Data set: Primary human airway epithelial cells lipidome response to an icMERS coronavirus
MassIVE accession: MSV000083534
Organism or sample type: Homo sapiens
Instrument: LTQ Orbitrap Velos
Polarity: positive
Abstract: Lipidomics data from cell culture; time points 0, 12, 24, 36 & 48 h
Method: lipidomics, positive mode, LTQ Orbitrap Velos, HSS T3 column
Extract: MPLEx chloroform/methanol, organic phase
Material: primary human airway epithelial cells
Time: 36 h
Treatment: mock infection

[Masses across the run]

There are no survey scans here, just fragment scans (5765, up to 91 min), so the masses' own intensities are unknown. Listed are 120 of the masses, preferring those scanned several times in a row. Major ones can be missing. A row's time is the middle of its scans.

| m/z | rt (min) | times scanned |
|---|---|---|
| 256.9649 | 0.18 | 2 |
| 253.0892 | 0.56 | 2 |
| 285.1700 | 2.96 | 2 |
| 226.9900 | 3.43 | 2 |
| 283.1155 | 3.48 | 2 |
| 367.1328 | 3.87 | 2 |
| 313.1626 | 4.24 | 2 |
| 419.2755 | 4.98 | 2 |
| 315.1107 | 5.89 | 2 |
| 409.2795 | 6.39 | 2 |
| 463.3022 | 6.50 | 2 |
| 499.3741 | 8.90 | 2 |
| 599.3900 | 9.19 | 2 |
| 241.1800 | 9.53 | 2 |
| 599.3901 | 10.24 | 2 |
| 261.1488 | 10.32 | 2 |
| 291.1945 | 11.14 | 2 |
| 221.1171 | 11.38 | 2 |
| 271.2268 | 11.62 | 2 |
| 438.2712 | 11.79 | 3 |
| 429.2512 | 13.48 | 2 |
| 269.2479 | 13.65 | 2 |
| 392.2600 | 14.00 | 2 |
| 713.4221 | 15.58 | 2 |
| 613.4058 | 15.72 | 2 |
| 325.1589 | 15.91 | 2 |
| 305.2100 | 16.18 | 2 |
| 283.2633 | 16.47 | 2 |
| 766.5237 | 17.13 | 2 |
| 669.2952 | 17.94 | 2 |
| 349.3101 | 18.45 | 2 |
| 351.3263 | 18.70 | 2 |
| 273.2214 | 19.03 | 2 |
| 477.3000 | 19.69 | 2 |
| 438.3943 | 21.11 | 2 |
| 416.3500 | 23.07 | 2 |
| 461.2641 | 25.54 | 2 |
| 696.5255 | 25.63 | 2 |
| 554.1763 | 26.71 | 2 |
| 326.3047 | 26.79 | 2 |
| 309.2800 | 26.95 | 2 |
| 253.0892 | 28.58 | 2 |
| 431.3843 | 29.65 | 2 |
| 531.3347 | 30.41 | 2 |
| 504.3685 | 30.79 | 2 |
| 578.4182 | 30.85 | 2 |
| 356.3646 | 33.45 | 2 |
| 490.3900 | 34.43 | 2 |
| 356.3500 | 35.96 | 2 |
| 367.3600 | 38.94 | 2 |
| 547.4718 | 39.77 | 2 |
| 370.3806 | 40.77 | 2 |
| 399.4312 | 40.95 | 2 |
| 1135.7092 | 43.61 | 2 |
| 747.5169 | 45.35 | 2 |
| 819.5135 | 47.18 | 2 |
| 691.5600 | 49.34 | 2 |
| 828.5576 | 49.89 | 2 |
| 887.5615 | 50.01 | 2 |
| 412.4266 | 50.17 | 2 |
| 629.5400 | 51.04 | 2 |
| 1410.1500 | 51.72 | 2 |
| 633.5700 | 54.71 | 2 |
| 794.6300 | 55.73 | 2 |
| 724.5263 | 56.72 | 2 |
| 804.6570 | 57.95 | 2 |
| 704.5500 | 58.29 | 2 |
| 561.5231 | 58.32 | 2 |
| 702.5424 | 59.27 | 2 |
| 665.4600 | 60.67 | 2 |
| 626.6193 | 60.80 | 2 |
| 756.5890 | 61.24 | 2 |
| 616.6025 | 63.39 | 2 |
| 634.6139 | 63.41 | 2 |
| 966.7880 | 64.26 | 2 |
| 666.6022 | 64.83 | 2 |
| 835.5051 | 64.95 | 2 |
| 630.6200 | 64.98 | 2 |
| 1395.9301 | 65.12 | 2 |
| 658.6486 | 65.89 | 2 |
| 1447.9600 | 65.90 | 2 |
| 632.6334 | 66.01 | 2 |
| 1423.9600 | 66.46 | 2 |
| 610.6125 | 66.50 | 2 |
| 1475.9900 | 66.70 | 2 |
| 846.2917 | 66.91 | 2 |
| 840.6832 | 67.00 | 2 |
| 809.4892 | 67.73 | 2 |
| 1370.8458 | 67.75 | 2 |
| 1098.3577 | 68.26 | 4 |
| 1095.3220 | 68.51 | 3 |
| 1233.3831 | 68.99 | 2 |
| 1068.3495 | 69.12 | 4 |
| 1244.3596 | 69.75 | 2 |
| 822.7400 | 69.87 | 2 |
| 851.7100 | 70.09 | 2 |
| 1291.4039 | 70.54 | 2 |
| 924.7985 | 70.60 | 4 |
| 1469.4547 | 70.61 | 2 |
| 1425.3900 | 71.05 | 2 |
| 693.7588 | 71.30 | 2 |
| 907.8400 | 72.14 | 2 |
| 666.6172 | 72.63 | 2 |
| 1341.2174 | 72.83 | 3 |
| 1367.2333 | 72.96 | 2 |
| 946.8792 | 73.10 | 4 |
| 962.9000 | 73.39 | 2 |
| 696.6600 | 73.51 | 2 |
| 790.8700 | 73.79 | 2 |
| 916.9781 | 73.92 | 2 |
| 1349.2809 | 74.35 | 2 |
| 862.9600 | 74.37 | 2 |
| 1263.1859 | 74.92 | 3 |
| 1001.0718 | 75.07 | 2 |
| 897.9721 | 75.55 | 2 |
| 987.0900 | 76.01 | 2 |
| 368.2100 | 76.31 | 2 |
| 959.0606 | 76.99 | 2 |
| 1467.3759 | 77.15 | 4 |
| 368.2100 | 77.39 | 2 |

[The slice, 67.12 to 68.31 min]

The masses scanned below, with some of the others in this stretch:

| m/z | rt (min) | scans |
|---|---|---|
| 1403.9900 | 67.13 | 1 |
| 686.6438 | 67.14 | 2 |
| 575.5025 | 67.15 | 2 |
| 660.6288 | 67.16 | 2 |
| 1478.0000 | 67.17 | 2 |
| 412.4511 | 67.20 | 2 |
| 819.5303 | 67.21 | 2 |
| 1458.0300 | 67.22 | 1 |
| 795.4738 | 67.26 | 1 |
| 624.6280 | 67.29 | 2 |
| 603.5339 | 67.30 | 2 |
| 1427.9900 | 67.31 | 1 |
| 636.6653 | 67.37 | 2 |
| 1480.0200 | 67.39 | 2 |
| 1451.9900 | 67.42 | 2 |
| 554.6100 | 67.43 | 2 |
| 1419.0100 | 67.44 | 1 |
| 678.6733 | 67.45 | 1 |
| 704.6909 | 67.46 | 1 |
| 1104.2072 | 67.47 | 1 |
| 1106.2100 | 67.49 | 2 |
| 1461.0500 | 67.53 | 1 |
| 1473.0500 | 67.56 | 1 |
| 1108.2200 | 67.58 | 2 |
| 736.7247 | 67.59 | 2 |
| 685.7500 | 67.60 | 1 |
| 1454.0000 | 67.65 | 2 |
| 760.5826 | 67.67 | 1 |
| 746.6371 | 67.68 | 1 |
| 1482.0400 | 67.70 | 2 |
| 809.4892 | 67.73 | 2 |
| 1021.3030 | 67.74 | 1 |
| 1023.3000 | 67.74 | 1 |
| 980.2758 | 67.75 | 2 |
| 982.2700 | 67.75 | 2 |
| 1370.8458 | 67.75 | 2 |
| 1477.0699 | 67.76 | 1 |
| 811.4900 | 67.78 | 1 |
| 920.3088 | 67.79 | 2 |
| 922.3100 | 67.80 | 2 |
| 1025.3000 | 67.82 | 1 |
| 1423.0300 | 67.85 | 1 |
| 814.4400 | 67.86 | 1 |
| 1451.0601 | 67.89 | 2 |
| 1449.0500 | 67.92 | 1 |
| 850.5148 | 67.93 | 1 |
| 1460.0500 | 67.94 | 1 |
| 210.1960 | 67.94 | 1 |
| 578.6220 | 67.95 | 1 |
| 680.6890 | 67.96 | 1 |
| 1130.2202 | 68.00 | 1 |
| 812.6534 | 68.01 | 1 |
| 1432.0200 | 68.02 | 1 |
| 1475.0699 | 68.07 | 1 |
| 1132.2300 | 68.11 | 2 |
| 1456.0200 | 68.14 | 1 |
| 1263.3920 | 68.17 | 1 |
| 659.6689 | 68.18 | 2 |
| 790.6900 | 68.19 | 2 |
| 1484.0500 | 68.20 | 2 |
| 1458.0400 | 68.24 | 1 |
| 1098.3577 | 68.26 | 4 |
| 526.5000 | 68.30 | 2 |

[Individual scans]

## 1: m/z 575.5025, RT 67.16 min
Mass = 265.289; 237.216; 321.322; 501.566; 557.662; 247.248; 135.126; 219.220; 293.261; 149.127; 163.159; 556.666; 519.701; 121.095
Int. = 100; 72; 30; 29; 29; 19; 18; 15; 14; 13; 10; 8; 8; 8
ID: Tentative composition C37H67O4+.

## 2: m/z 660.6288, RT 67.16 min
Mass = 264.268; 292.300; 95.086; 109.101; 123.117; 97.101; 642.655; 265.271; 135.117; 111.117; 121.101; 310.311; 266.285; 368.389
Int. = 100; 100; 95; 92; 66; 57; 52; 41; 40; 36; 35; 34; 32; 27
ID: ceramide; Cer 43:3;O2; C43H81NO3; [M+H]+. Sum composition; the individual chains are not resolved.
Annotated peaks: 95.086: C7H11+; 97.101: C7H13+; 109.101: C8H13+; 111.117: C8H15+; 121.101: C9H13+; 123.117: C9H15+; 135.117: C10H15+; 264.268: C18H34N+; 266.285: C18H36N+; 292.300: C20H38N+; 310.311: C20H40NO+; 368.389: C24H50NO+

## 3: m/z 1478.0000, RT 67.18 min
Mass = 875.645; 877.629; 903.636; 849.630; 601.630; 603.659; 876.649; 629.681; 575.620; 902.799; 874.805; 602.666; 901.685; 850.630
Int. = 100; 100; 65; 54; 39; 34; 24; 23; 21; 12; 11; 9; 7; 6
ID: Tentative composition C81H148NaO17P2+. A better scan would help confirm this. Some main peaks are unassigned, so the spectrum may be mixed.

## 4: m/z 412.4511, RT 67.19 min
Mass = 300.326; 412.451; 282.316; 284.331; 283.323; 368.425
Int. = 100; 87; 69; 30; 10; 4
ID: C27H58NO+; most likely C27H58NO as [M]+. No structure assigned.
Annotated peaks: 282.316: C19H40N+ (C8H18O lost); 284.331: C19H42N+ (C8H16O lost); 300.326: C19H42NO+ (C8H16 lost); 412.451: C27H58NO+ precursor

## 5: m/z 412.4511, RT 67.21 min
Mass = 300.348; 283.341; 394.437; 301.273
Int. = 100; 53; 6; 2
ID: Tentative composition C27H58NO+. Some main peaks are unassigned, so the spectrum may be mixed.

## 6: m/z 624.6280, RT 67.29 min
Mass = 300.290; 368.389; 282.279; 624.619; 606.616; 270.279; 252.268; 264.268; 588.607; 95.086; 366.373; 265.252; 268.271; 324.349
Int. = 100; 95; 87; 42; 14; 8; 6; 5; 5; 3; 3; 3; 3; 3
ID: Probably Cer 40:0;O2, C40H81NO3, as [M+H]+.
Annotated peaks: 252.268: C17H34N+; 264.268: C18H34N+; 270.279: C17H36NO+; 282.279: C18H36NO+; 300.290: C18H38NO2+; 368.389: C24H50NO+; 588.607: C40H78NO+ (2 H2O lost); 606.616: C40H80NO2+ (H2O lost)

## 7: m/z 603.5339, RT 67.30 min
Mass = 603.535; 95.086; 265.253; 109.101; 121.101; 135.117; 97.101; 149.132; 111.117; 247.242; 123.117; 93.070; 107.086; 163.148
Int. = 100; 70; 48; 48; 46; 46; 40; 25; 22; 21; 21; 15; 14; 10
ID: C39H71O4+; most likely C39H72O5 as [M+H-H2O]+. No structure assigned. Likely class: Glycerolipids.
Annotated peaks: 93.070: C7H9+; 95.086: C7H11+; 97.101: C7H13+; 107.086: C8H11+; 109.101: C8H13+; 111.117: C8H15+; 121.101: C9H13+; 123.117: C9H15+; 135.117: C10H15+; 149.132: C11H17+; 163.148: C12H19+; 247.242: C18H31+; 265.253: C18H33O+; 603.535: C39H71O4+ precursor

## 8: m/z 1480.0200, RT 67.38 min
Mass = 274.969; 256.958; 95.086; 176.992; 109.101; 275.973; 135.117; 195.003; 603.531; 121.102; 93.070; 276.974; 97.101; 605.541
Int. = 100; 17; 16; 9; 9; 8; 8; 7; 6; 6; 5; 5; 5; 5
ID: Tentative composition C81H148NaO17P2+. The selected precursor is its M+2 isotope peak.

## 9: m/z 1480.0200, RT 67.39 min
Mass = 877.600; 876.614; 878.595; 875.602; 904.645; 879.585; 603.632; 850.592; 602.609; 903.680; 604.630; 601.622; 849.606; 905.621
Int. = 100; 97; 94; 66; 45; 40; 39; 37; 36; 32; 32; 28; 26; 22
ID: Tentative composition C81H148NaO17P2+. The selected precursor is its M+2 isotope peak.

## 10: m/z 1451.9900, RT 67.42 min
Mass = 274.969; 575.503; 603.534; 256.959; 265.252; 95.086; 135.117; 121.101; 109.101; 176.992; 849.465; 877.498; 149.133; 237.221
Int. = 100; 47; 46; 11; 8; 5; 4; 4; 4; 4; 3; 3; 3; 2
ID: C79H146NaO17P2+; most likely C79H146O17P2 as [M+Na]+. No structure assigned.
Annotated peaks: 95.086: C7H11+; 135.117: C10H15+; 256.959: C3H8NaO8P2+; 265.252: C18H33O+; 274.969: C3H10NaO9P2+

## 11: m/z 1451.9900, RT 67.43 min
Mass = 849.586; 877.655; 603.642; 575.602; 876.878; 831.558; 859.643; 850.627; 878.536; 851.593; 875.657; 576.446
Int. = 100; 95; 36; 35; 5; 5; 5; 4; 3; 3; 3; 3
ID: Tentative composition C79H146NaO17P2+. A better scan would help confirm this. Some main peaks are unassigned, so the spectrum may be mixed.

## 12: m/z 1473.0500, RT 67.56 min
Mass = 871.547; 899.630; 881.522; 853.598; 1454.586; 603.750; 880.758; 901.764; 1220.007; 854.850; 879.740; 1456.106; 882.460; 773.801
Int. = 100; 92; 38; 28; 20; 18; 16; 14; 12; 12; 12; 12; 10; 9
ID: Tentative composition C81H152NO17P2+. Some main peaks are unassigned, so the spectrum may be mixed.

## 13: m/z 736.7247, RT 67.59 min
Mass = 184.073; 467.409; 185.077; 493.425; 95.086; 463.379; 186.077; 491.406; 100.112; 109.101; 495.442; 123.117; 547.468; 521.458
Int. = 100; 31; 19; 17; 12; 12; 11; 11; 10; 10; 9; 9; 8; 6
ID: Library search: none. No formula scored well. Fragments with one fitting formula: 123.117 C9H15+, 109.101 C8H13+, 100.112 C6H14N+, 95.086 C7H11+.

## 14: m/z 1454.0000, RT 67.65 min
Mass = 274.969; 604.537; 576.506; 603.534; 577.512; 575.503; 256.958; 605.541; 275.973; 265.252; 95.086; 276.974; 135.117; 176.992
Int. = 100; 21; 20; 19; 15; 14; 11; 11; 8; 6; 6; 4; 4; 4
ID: Tentative composition C79H146NaO17P2+. The selected precursor is its M+2 isotope peak.

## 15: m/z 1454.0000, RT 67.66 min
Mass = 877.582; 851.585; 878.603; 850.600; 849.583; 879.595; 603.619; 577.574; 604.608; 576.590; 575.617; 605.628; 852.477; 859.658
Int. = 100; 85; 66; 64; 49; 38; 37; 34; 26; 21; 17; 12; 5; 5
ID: Tentative composition C79H146NaO17P2+. The selected precursor is its M+2 isotope peak.

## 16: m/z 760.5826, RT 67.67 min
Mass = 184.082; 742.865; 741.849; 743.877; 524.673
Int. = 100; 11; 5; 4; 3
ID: Tentative composition C42H83NO8P+.

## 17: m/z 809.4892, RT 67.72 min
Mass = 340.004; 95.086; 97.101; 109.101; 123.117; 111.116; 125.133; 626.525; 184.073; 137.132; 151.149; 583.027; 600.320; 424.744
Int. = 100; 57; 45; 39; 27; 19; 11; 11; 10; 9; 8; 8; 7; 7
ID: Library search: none. No formula scored well. Fragments with one fitting formula: 151.149 C11H19+, 137.132 C10H17+, 125.133 C9H17+, 123.117 C9H15+, 111.116 C8H15+, 109.101 C8H13+, 97.101 C7H13+, 95.086 C7H11+.

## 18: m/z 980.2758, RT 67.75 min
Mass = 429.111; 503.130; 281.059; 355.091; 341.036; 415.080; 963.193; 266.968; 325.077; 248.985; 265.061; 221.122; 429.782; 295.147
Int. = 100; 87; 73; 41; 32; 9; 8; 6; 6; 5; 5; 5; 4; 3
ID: Reads as siloxane background ion. A better scan would help confirm this.

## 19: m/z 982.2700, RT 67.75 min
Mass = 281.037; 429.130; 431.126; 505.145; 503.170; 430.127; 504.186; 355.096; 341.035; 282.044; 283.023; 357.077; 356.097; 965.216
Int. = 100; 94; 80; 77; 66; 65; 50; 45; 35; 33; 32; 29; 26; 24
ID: Reads as siloxane background ion. A better scan would help confirm this.

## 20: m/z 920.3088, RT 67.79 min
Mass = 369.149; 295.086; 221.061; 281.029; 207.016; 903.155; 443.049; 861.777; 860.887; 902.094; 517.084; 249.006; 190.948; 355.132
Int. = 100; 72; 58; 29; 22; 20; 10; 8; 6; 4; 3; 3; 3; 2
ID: Reads as siloxane background ion. A better scan would help confirm this.

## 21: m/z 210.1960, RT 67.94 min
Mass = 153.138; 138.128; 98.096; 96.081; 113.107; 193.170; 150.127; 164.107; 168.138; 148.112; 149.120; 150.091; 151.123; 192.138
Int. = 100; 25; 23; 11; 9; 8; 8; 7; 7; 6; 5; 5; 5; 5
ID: C12H24N3+; most likely C12H23N3 as [M+H]+. No structure assigned.
Annotated peaks: 96.081: C6H10N+ (C6H14N2 lost); 98.096: C6H12N+ (C6H12N2 lost); 113.107: C6H13N2+ (C6H11N lost); 138.128: C9H16N+ (C3H8N2 lost); 150.127: C10H16N+ (C2H8N2 lost); 151.123: C9H15N2+ (C3H9N lost); 153.138: C9H17N2+ (C3H7N lost); 193.170: C12H21N2+ (NH3 lost)

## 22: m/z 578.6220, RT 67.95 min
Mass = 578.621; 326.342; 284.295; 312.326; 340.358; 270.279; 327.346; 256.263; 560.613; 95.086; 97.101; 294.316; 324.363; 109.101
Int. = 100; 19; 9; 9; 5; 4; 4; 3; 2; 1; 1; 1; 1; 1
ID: Tentatively N-octadecylhenicosanamide, CCCCCCCCCCCCCCCCCCCCC(=O)NCCCCCCCCCCCCCCCCCC or a related isomer (C39H79NO, [M+H]+).
Candidates for C39H79NO [M+H]+, with the chance of each: N-octadecylhenicosanamide, CCCCCCCCCCCCCCCCCCCCC(=O)NCCCCCCCCCCCCCCCCCC (24%); CCCCCCCCCCCCCCCCCCCCCC(=O)NCCCCCCCCCCCCCCCCC (in silico) (3%); CCCCCCCCCCCCCCCCCCCCCCNC(=O)CCCCCCCCCCCCCCCC (in silico) (3%); not listed (70%)
Annotated peaks: 95.086: C7H11+; 97.101: C7H13+; 109.101: C8H13+; 256.263: C16H34NO+; 270.279: C17H36NO+; 284.295: C18H38NO+; 294.316: C20H40N+; 312.326: C20H42NO+; 324.363: C22H46N+; 326.342: C21H44NO+; 340.358: C22H46NO+; 560.613: C39H78N+ (H2O lost); 578.621: C39H80NO+ precursor

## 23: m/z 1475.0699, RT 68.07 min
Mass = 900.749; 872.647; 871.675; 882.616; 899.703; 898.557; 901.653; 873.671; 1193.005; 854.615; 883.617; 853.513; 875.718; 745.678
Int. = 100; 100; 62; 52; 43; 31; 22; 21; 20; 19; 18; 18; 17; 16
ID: Tentative composition C81H154NO17P2+. Some main peaks are unassigned, so the spectrum may be mixed.

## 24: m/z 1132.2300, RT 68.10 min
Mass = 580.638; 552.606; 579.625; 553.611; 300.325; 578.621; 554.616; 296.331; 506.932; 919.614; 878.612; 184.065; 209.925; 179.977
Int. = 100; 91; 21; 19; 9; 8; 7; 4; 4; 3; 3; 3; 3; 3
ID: Tentative composition C76H159N2O2+. This ion alone may not settle the call. Some main peaks are unassigned, so the spectrum may be mixed.

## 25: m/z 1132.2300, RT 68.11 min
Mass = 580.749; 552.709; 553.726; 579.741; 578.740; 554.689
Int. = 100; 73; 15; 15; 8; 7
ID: Tentative composition C76H159N2O2+. This ion alone may not settle the call. Some main peaks are unassigned, so the spectrum may be mixed.

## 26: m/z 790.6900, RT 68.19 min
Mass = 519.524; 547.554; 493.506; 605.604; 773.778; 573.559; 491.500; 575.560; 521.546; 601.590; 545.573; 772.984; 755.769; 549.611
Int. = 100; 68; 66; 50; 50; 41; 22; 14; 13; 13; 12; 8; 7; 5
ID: The ion is C49H92NO6+. A better scan would help confirm this.

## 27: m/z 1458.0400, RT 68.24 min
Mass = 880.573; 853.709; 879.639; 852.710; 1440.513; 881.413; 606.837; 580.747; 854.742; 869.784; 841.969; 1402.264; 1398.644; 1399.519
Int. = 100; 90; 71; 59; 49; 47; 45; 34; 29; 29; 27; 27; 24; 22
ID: Tentative composition C81H151O17P2+. This ion alone may not settle the call. Some main peaks are unassigned, so the spectrum may be mixed.

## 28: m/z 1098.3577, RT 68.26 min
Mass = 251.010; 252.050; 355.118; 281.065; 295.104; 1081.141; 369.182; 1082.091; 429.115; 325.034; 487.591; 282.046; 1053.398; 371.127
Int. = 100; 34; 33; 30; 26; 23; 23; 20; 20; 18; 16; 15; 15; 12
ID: Reads as siloxane background ion. A better scan would help confirm this.

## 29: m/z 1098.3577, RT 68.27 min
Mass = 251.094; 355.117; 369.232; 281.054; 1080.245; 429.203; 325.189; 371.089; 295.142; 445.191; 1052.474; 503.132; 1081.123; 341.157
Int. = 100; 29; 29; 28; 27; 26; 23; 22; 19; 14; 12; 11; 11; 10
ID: Reads as siloxane background ion. A better scan would help confirm this.

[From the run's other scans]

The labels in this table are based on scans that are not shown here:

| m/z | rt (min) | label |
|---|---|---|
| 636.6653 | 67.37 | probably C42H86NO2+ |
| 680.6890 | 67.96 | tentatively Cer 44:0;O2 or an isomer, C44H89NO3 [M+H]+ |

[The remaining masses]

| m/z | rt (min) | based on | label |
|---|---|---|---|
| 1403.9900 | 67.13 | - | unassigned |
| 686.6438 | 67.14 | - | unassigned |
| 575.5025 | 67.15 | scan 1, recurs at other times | tentatively C37H67O4+ (perhaps background, or a peak's tail) |
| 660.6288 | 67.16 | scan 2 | Cer 43:3;O2, C43H81NO3 [M+H]+ |
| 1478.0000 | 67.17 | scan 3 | tentatively C81H148NaO17P2+ (the spectrum may be mixed) |
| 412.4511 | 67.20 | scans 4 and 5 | probably C27H58NO [M]+ |
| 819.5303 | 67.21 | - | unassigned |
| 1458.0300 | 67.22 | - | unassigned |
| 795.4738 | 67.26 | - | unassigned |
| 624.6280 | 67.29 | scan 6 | likely Cer 40:0;O2, C40H81NO3 [M+H]+ |
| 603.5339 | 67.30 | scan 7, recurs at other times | probably C39H72O5 [M+H-H2O]+ (perhaps background, or a peak's tail) |
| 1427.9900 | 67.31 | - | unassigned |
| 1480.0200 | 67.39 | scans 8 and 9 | perhaps an isotope peak of C81H148NaO17P2+ |
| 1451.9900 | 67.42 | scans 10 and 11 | probably C79H146O17P2 [M+Na]+ |
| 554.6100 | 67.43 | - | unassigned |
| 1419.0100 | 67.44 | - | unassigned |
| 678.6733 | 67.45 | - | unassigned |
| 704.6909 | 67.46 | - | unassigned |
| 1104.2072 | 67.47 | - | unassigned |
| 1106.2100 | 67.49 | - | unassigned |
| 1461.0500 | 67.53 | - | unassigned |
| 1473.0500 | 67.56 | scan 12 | tentatively C81H152NO17P2+ (the spectrum may be mixed) |
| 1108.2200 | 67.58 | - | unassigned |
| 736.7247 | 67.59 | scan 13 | unassigned |
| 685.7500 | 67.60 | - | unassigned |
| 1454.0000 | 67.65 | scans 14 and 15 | perhaps an isotope peak of C79H146NaO17P2+ |
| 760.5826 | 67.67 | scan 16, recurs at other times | tentatively C42H83NO8P+ (perhaps background, or a peak's tail) |
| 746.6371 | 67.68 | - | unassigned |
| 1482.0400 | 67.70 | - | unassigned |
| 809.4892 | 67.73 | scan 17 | unassigned |
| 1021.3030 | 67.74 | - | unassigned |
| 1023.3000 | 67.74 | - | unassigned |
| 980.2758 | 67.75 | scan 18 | probably a siloxane background ion |
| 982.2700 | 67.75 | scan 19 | probably a siloxane background ion |
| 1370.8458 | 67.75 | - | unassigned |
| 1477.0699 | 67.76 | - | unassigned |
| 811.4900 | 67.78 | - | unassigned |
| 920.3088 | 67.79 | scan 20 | probably a siloxane background ion |
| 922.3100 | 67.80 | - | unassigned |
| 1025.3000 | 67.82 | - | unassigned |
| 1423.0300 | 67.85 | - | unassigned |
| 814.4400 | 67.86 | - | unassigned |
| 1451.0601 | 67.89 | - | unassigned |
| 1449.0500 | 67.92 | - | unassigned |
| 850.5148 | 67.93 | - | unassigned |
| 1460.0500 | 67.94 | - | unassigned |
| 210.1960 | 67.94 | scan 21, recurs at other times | probably C12H23N3 [M+H]+ (perhaps background, or a peak's tail) |
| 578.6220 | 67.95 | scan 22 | tentatively N-octadecylhenicosanamide or an isomer, C39H79NO [M+H]+ |
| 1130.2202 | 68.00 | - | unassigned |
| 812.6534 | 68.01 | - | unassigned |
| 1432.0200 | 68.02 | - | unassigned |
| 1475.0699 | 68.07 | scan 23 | tentatively C81H154NO17P2+ (the spectrum may be mixed) |
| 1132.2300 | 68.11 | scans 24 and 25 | tentatively C76H159N2O2+ (the spectrum may be mixed) |
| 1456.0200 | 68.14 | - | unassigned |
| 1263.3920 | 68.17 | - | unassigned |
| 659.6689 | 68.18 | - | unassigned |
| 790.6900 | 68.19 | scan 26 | probably C49H92NO6+ |
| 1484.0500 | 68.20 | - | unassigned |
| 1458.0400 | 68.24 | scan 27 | tentatively C81H151O17P2+ (the spectrum may be mixed) |
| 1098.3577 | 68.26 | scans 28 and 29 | probably a siloxane background ion |
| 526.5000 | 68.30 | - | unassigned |